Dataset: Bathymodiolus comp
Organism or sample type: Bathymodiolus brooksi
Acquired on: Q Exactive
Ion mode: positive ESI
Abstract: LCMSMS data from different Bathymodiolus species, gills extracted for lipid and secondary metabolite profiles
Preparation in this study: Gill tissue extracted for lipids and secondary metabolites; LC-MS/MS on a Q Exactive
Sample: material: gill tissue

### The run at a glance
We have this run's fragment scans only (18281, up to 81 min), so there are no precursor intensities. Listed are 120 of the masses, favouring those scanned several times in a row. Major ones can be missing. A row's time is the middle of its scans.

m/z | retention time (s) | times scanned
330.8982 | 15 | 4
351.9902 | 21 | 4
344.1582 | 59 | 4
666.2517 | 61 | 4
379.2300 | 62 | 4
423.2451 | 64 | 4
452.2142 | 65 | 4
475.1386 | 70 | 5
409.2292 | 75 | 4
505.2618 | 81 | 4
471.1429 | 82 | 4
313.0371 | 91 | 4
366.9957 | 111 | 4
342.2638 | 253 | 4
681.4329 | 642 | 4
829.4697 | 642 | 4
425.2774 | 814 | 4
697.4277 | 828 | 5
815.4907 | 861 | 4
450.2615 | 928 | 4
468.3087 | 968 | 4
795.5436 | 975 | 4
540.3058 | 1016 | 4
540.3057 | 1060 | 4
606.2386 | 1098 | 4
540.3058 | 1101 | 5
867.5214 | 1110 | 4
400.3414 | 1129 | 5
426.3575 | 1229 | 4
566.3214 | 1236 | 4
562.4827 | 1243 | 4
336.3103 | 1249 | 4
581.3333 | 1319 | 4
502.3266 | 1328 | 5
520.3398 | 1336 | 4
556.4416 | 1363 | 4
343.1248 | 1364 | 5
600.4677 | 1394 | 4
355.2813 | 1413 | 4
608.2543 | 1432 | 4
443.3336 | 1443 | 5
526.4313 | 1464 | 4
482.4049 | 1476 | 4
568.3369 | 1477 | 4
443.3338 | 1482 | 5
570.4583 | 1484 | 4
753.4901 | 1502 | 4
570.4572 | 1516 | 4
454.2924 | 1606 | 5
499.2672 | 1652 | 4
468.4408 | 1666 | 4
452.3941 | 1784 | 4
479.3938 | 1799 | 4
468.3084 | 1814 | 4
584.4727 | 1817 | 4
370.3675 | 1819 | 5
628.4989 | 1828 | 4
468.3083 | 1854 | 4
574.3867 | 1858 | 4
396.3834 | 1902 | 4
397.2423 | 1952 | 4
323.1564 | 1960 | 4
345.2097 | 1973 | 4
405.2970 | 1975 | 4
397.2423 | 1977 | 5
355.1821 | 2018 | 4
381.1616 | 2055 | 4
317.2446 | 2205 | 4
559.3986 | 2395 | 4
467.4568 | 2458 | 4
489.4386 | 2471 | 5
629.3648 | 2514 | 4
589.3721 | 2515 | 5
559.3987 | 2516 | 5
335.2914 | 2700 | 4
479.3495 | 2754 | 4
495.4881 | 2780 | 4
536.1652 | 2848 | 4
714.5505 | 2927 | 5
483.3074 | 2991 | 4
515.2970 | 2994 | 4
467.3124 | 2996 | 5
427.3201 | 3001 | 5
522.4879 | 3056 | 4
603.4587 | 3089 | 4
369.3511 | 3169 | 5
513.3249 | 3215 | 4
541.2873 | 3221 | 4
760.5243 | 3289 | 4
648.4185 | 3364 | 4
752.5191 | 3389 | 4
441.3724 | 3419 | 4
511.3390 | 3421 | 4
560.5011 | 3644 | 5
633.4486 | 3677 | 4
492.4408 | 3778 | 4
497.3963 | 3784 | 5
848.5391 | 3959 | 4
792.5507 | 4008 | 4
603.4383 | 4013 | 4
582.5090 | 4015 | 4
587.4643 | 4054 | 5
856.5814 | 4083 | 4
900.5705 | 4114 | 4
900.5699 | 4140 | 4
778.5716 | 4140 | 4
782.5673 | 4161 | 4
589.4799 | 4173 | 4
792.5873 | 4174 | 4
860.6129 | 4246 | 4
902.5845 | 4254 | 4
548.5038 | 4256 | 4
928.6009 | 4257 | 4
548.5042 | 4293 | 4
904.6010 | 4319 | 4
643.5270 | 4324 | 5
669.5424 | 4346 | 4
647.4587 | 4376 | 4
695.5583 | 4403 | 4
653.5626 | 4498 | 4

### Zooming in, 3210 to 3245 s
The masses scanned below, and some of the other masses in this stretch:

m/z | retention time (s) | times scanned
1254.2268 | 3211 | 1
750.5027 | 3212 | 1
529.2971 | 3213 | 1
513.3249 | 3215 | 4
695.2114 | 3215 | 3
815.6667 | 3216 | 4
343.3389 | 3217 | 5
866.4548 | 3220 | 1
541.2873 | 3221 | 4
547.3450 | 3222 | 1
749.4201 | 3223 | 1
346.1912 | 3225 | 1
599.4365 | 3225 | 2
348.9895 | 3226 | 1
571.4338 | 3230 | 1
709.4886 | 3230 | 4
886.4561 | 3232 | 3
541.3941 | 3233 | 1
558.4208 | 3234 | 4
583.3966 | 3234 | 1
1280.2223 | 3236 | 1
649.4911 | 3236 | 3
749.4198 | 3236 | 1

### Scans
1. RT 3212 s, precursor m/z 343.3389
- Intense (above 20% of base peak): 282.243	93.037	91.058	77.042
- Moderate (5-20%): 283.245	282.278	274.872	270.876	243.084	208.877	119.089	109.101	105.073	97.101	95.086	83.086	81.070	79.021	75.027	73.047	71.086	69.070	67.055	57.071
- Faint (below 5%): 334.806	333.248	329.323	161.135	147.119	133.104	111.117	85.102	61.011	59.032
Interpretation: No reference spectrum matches. No confident formula. Small ions: 109.101 C8H13+, 97.101 C7H13+, 95.086 C7H11+, 83.086 C6H11+, 81.070 C6H9+, 71.086 C5H11+, 69.070 C5H9+, 67.055 C5H7+.

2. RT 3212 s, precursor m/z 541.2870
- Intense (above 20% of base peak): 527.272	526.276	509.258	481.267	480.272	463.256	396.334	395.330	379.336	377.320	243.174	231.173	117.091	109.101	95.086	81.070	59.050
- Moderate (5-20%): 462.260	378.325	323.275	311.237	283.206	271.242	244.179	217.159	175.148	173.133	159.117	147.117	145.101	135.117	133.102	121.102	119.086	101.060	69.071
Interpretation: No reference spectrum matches. No confident formula. Mass differences fit C2H4O2 to 481.267. Small ions: 173.133 C13H17+, 159.117 C12H15+, 147.117 C11H15+, 145.101 C11H13+, 135.117 C10H15+, 133.102 C10H13+, 121.102 C9H13+, 119.086 C9H11+, 117.091 C6H13O2+, 109.101 C8H13+, 101.060 C5H9O2+, 95.086 C7H11+, 81.070 C6H9+, 69.071 C5H9+.

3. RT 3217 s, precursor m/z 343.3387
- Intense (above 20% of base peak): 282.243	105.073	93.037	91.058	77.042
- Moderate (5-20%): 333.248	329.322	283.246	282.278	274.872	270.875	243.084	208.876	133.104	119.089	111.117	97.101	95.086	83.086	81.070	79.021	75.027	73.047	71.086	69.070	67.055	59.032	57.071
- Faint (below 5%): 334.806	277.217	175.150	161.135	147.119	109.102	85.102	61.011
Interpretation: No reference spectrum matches. No confident formula. Small ions: 111.117 C8H15+, 97.101 C7H13+, 95.086 C7H11+, 83.086 C6H11+, 81.070 C6H9+, 71.086 C5H11+, 69.070 C5H9+, 67.055 C5H7+.

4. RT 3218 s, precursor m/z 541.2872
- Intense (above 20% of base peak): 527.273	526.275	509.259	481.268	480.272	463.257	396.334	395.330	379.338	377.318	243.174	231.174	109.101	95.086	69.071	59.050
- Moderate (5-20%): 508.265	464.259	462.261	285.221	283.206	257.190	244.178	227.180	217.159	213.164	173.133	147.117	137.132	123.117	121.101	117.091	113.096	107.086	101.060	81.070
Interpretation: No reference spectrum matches. No confident formula. Mass differences fit C2H4O2 to 481.268. Small ions: 173.133 C13H17+, 147.117 C11H15+, 123.117 C9H15+, 121.101 C9H13+, 117.091 C6H13O2+, 113.096 C7H13O+, 109.101 C8H13+, 107.086 C8H11+, 101.060 C5H9O2+, 95.086 C7H11+, 81.070 C6H9+, 69.071 C5H9+.

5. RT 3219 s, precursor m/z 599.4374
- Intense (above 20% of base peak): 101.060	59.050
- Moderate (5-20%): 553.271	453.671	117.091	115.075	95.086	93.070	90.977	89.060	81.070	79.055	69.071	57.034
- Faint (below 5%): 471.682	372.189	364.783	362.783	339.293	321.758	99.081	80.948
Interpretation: [M+H]+ of C30H62O11; a weak lead is CC(O)COC(C)COC(C)COC(C)COC(C)COCC(C)OCC(C)OCC(C)OCC(C)OCC(C)O or something close to it. Estimated probability 0.52. Likely class: Organooxygen compounds.
Annotated peaks:
  57.034 C3H5O+
  59.050 C3H7O+
  69.071 C5H9+
  79.055 C6H7+
  81.070 C6H9+
  89.060 C4H9O2+
  93.070 C7H9+
  95.086 C7H11+
  99.081 C6H11O+
  101.060 C5H9O2+
  115.075 C6H11O2+
  117.091 C6H13O2+

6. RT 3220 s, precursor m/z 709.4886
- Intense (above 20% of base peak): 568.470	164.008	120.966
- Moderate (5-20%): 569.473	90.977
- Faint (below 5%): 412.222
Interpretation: Ion formula C37H71N2NaO7P+; adduct and structure open.

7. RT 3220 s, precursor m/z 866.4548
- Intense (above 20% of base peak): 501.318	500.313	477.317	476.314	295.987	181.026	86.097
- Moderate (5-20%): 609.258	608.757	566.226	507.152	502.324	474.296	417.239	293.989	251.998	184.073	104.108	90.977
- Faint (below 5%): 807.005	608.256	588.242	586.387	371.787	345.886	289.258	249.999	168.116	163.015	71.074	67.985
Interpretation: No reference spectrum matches. No confident formula. Small ions: 104.108 C5H14NO+, 86.097 C5H12N+.

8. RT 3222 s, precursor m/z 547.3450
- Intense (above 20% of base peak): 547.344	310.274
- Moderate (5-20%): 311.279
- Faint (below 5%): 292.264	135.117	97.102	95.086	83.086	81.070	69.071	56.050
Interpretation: Ion formula C26H52NaO10+; adduct and structure open. This ion alone may not settle the call.

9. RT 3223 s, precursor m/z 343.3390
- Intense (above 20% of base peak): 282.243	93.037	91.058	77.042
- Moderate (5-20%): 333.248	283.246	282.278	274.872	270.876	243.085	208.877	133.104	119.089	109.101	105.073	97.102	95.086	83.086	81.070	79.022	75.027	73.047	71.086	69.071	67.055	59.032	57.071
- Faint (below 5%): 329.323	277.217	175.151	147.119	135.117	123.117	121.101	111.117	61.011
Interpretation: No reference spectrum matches. No confident formula. Small ions: 109.101 C8H13+, 97.102 C7H13+, 95.086 C7H11+, 83.086 C6H11+, 81.070 C6H9+, 71.086 C5H11+, 69.071 C5H9+, 67.055 C5H7+.

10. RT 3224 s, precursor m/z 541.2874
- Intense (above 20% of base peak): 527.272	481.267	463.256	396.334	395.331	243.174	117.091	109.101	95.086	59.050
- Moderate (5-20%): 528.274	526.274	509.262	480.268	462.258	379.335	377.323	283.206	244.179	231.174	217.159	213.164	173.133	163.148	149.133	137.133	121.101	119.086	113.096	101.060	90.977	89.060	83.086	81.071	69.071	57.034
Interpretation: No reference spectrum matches. No confident formula. Mass differences fit CH4O to 509.262, C2H4O2 to 481.267. Small ions: 173.133 C13H17+, 163.148 C12H19+, 149.133 C11H17+, 137.133 C10H17+, 121.101 C9H13+, 119.086 C9H11+, 117.091 C6H13O2+, 113.096 C7H13O+, 109.101 C8H13+, 101.060 C5H9O2+, 95.086 C7H11+, 89.060 C4H9O2+, 83.086 C6H11+, 81.071 C6H9+.

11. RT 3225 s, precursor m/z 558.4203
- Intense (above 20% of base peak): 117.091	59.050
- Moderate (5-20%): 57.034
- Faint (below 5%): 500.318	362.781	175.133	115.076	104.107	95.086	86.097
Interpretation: [M+NH4]+ of C27H56O10; best candidate, uncertain: PPG (9), CC(O)COC(C)COC(C)COC(C)COC(C)COC(C)COC(C)COC(C)COC(C)CO. Estimated probability 0.57. Likely class: Organooxygen compounds.
Chance of each structure for C27H56O10 [M+NH4]+:
  PPG (9), CC(O)COC(C)COC(C)COC(C)COC(C)COC(C)COC(C)COC(C)COC(C)CO (0.57)
  something else (0.43)
Annotated peaks:
  57.034 C3H5O+
  59.050 C3H7O+
  115.076 C6H11O2+
  117.091 C6H13O2+
  175.133 C9H19O3+

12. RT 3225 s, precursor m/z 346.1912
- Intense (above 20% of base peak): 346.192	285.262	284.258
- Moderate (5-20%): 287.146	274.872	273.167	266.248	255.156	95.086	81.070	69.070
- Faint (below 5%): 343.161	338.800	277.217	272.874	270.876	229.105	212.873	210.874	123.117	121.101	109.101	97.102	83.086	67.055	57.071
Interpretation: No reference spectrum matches. No confident formula. Small ions: 95.086 C7H11+, 81.070 C6H9+, 69.070 C5H9+.

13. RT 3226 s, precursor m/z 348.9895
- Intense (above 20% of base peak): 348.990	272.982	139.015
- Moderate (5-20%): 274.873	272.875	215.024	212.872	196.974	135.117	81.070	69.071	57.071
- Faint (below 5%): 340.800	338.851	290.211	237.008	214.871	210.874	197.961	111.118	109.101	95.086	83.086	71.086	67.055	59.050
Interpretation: Likely Tris(1-chloro-2-propyl)phosphate, CC(CCl)OP(=O)(OC(C)CCl)OC(C)CCl or a close isomer (C9H18Cl3O4P, [M+Na]+). Estimated probability 0.76. Likely class: Organic phosphoric acids and derivatives.
Chance of each structure for C9H18Cl3O4P [M+Na]+:
  Tris(1-chloro-2-propyl)phosphate, CC(CCl)OP(=O)(OC(C)CCl)OC(C)CCl (0.29)
  Tris(3-chloropropyl) phosphate, O=P(OCCCCl)(OCCCCl)OCCCCl (0.05)
  bis(1-chloropropan-2-yl) 2-chloropropyl phosphate, CC(Cl)COP(=O)(OC(C)CCl)OC(C)CCl (0.04)
  Tris(2-chloropropyl) phosphate, CC(Cl)COP(=O)(OCC(C)Cl)OCC(C)Cl (0.03)
  something else (0.59)
Annotated peaks:
  57.071 C4H9+
  69.071 C5H9+
  71.086 C5H11+
  81.070 C6H9+
  95.086 C7H11+
  109.101 C8H13+
  348.990 C9H18Cl3NaO4P+ precursor

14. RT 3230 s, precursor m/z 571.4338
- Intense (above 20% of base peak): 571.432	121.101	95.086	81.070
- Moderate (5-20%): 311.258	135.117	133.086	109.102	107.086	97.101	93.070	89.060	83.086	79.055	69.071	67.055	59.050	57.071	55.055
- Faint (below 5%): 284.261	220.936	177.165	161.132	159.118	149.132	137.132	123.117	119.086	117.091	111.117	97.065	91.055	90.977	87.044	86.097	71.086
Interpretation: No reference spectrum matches. No confident formula. Small ions: 159.118 C12H15+, 149.132 C11H17+, 135.117 C10H15+, 133.086 C6H13O3+, 123.117 C9H15+, 121.101 C9H13+, 119.086 C9H11+, 111.117 C8H15+, 109.102 C8H13+, 107.086 C8H11+, 97.101 C7H13+, 97.065 C6H9O+, 95.086 C7H11+, 93.070 C7H9+, 91.055 C7H7+, 89.060 C4H9O2+, 87.044 C4H7O2+, 86.097 C5H12N+, 83.086 C6H11+, 81.070 C6H9+, 79.055 C6H7+, 71.086 C5H11+, 69.071 C5H9+, 59.050 C3H7O+.

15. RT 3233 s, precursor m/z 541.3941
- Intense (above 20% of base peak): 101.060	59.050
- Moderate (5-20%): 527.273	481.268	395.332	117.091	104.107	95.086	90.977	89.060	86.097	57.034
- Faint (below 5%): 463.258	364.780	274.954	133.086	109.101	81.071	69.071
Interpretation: [M+H]+ of C27H56O10; best candidate, uncertain: PPG (9), CC(O)COC(C)COC(C)COC(C)COC(C)COC(C)COC(C)COC(C)COC(C)CO. Estimated probability 0.70. Likely class: Organooxygen compounds.
Chance of each structure for C27H56O10 [M+H]+:
  PPG (9), CC(O)COC(C)COC(C)COC(C)COC(C)COC(C)COC(C)COC(C)COC(C)CO (0.70)
  something else (0.30)
Annotated peaks:
  57.034 C3H5O+
  59.050 C3H7O+
  89.060 C4H9O2+
  95.086 C7H11+
  101.060 C5H9O2+
  117.091 C6H13O2+

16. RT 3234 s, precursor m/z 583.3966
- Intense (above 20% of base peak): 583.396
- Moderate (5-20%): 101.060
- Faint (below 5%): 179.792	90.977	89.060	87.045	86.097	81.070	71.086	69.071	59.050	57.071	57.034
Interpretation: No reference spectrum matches. Tentative formulas, best first: C34H56NaO6+ 0.12. Small ions: 101.060 C5H9O2+, 89.060 C4H9O2+, 86.097 C5H12N+, 81.070 C6H9+, 71.086 C5H11+, 59.050 C3H7O+.

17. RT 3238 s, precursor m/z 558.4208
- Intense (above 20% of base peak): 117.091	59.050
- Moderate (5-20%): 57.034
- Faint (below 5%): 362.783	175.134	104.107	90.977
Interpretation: [M+NH4]+ of C27H56O10; best candidate, uncertain: PPG (9), CC(O)COC(C)COC(C)COC(C)COC(C)COC(C)COC(C)COC(C)COC(C)CO. Estimated probability 0.57.
Chance of each structure for C27H56O10 [M+NH4]+:
  PPG (9), CC(O)COC(C)COC(C)COC(C)COC(C)COC(C)COC(C)COC(C)COC(C)CO (0.57)
  something else (0.43)
Annotated peaks:
  57.034 C3H5O+
  59.050 C3H7O+
  117.091 C6H13O2+

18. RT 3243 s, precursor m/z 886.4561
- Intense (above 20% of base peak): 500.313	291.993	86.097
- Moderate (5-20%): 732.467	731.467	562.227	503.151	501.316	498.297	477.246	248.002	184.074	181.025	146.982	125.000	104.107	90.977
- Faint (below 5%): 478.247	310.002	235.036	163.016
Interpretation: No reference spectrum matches. No confident formula. Small ions: 104.107 C5H14NO+, 86.097 C5H12N+.

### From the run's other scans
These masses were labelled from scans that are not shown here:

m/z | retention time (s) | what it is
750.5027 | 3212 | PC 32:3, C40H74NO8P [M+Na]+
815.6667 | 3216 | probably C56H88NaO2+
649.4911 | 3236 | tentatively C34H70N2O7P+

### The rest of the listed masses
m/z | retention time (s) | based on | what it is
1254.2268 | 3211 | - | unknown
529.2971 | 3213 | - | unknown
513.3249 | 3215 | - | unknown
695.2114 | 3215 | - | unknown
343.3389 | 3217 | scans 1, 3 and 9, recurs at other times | unknown (perhaps background, or a peak's tail)
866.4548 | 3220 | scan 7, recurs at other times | unknown (perhaps background, or a peak's tail)
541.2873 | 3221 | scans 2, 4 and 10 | unknown
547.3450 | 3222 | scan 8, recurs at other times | probably C26H52NaO10+ (perhaps background, or a peak's tail)
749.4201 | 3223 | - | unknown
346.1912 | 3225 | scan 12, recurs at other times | unknown (perhaps background, or a peak's tail)
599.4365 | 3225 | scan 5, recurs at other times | tentatively CC(O)COC(C)COC(C)COC(C)COC(C)COCC(C)OCC(C)OCC(C)OCC(C)OCC(C)O or an isomer, C30H62O11 [M+H]+, usually a lab contaminant (perhaps background, or a peak's tail)
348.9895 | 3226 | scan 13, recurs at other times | likely Tris(1-chloro-2-propyl)phosphate or an isomer, C9H18Cl3O4P [M+Na]+, usually a lab contaminant (perhaps background, or a peak's tail)
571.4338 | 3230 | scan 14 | unknown
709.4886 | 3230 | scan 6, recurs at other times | probably C37H71N2NaO7P+ (perhaps background, or a peak's tail)
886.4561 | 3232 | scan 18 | unknown
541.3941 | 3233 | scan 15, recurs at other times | tentatively PPG (9), C27H56O10 [M+H]+, usually a lab contaminant (perhaps background, or a peak's tail)
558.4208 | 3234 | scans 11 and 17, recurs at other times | tentatively PPG (9), C27H56O10 [M+NH4]+, usually a lab contaminant (perhaps background, or a peak's tail)
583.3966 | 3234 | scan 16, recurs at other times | unknown (perhaps background, or a peak's tail)
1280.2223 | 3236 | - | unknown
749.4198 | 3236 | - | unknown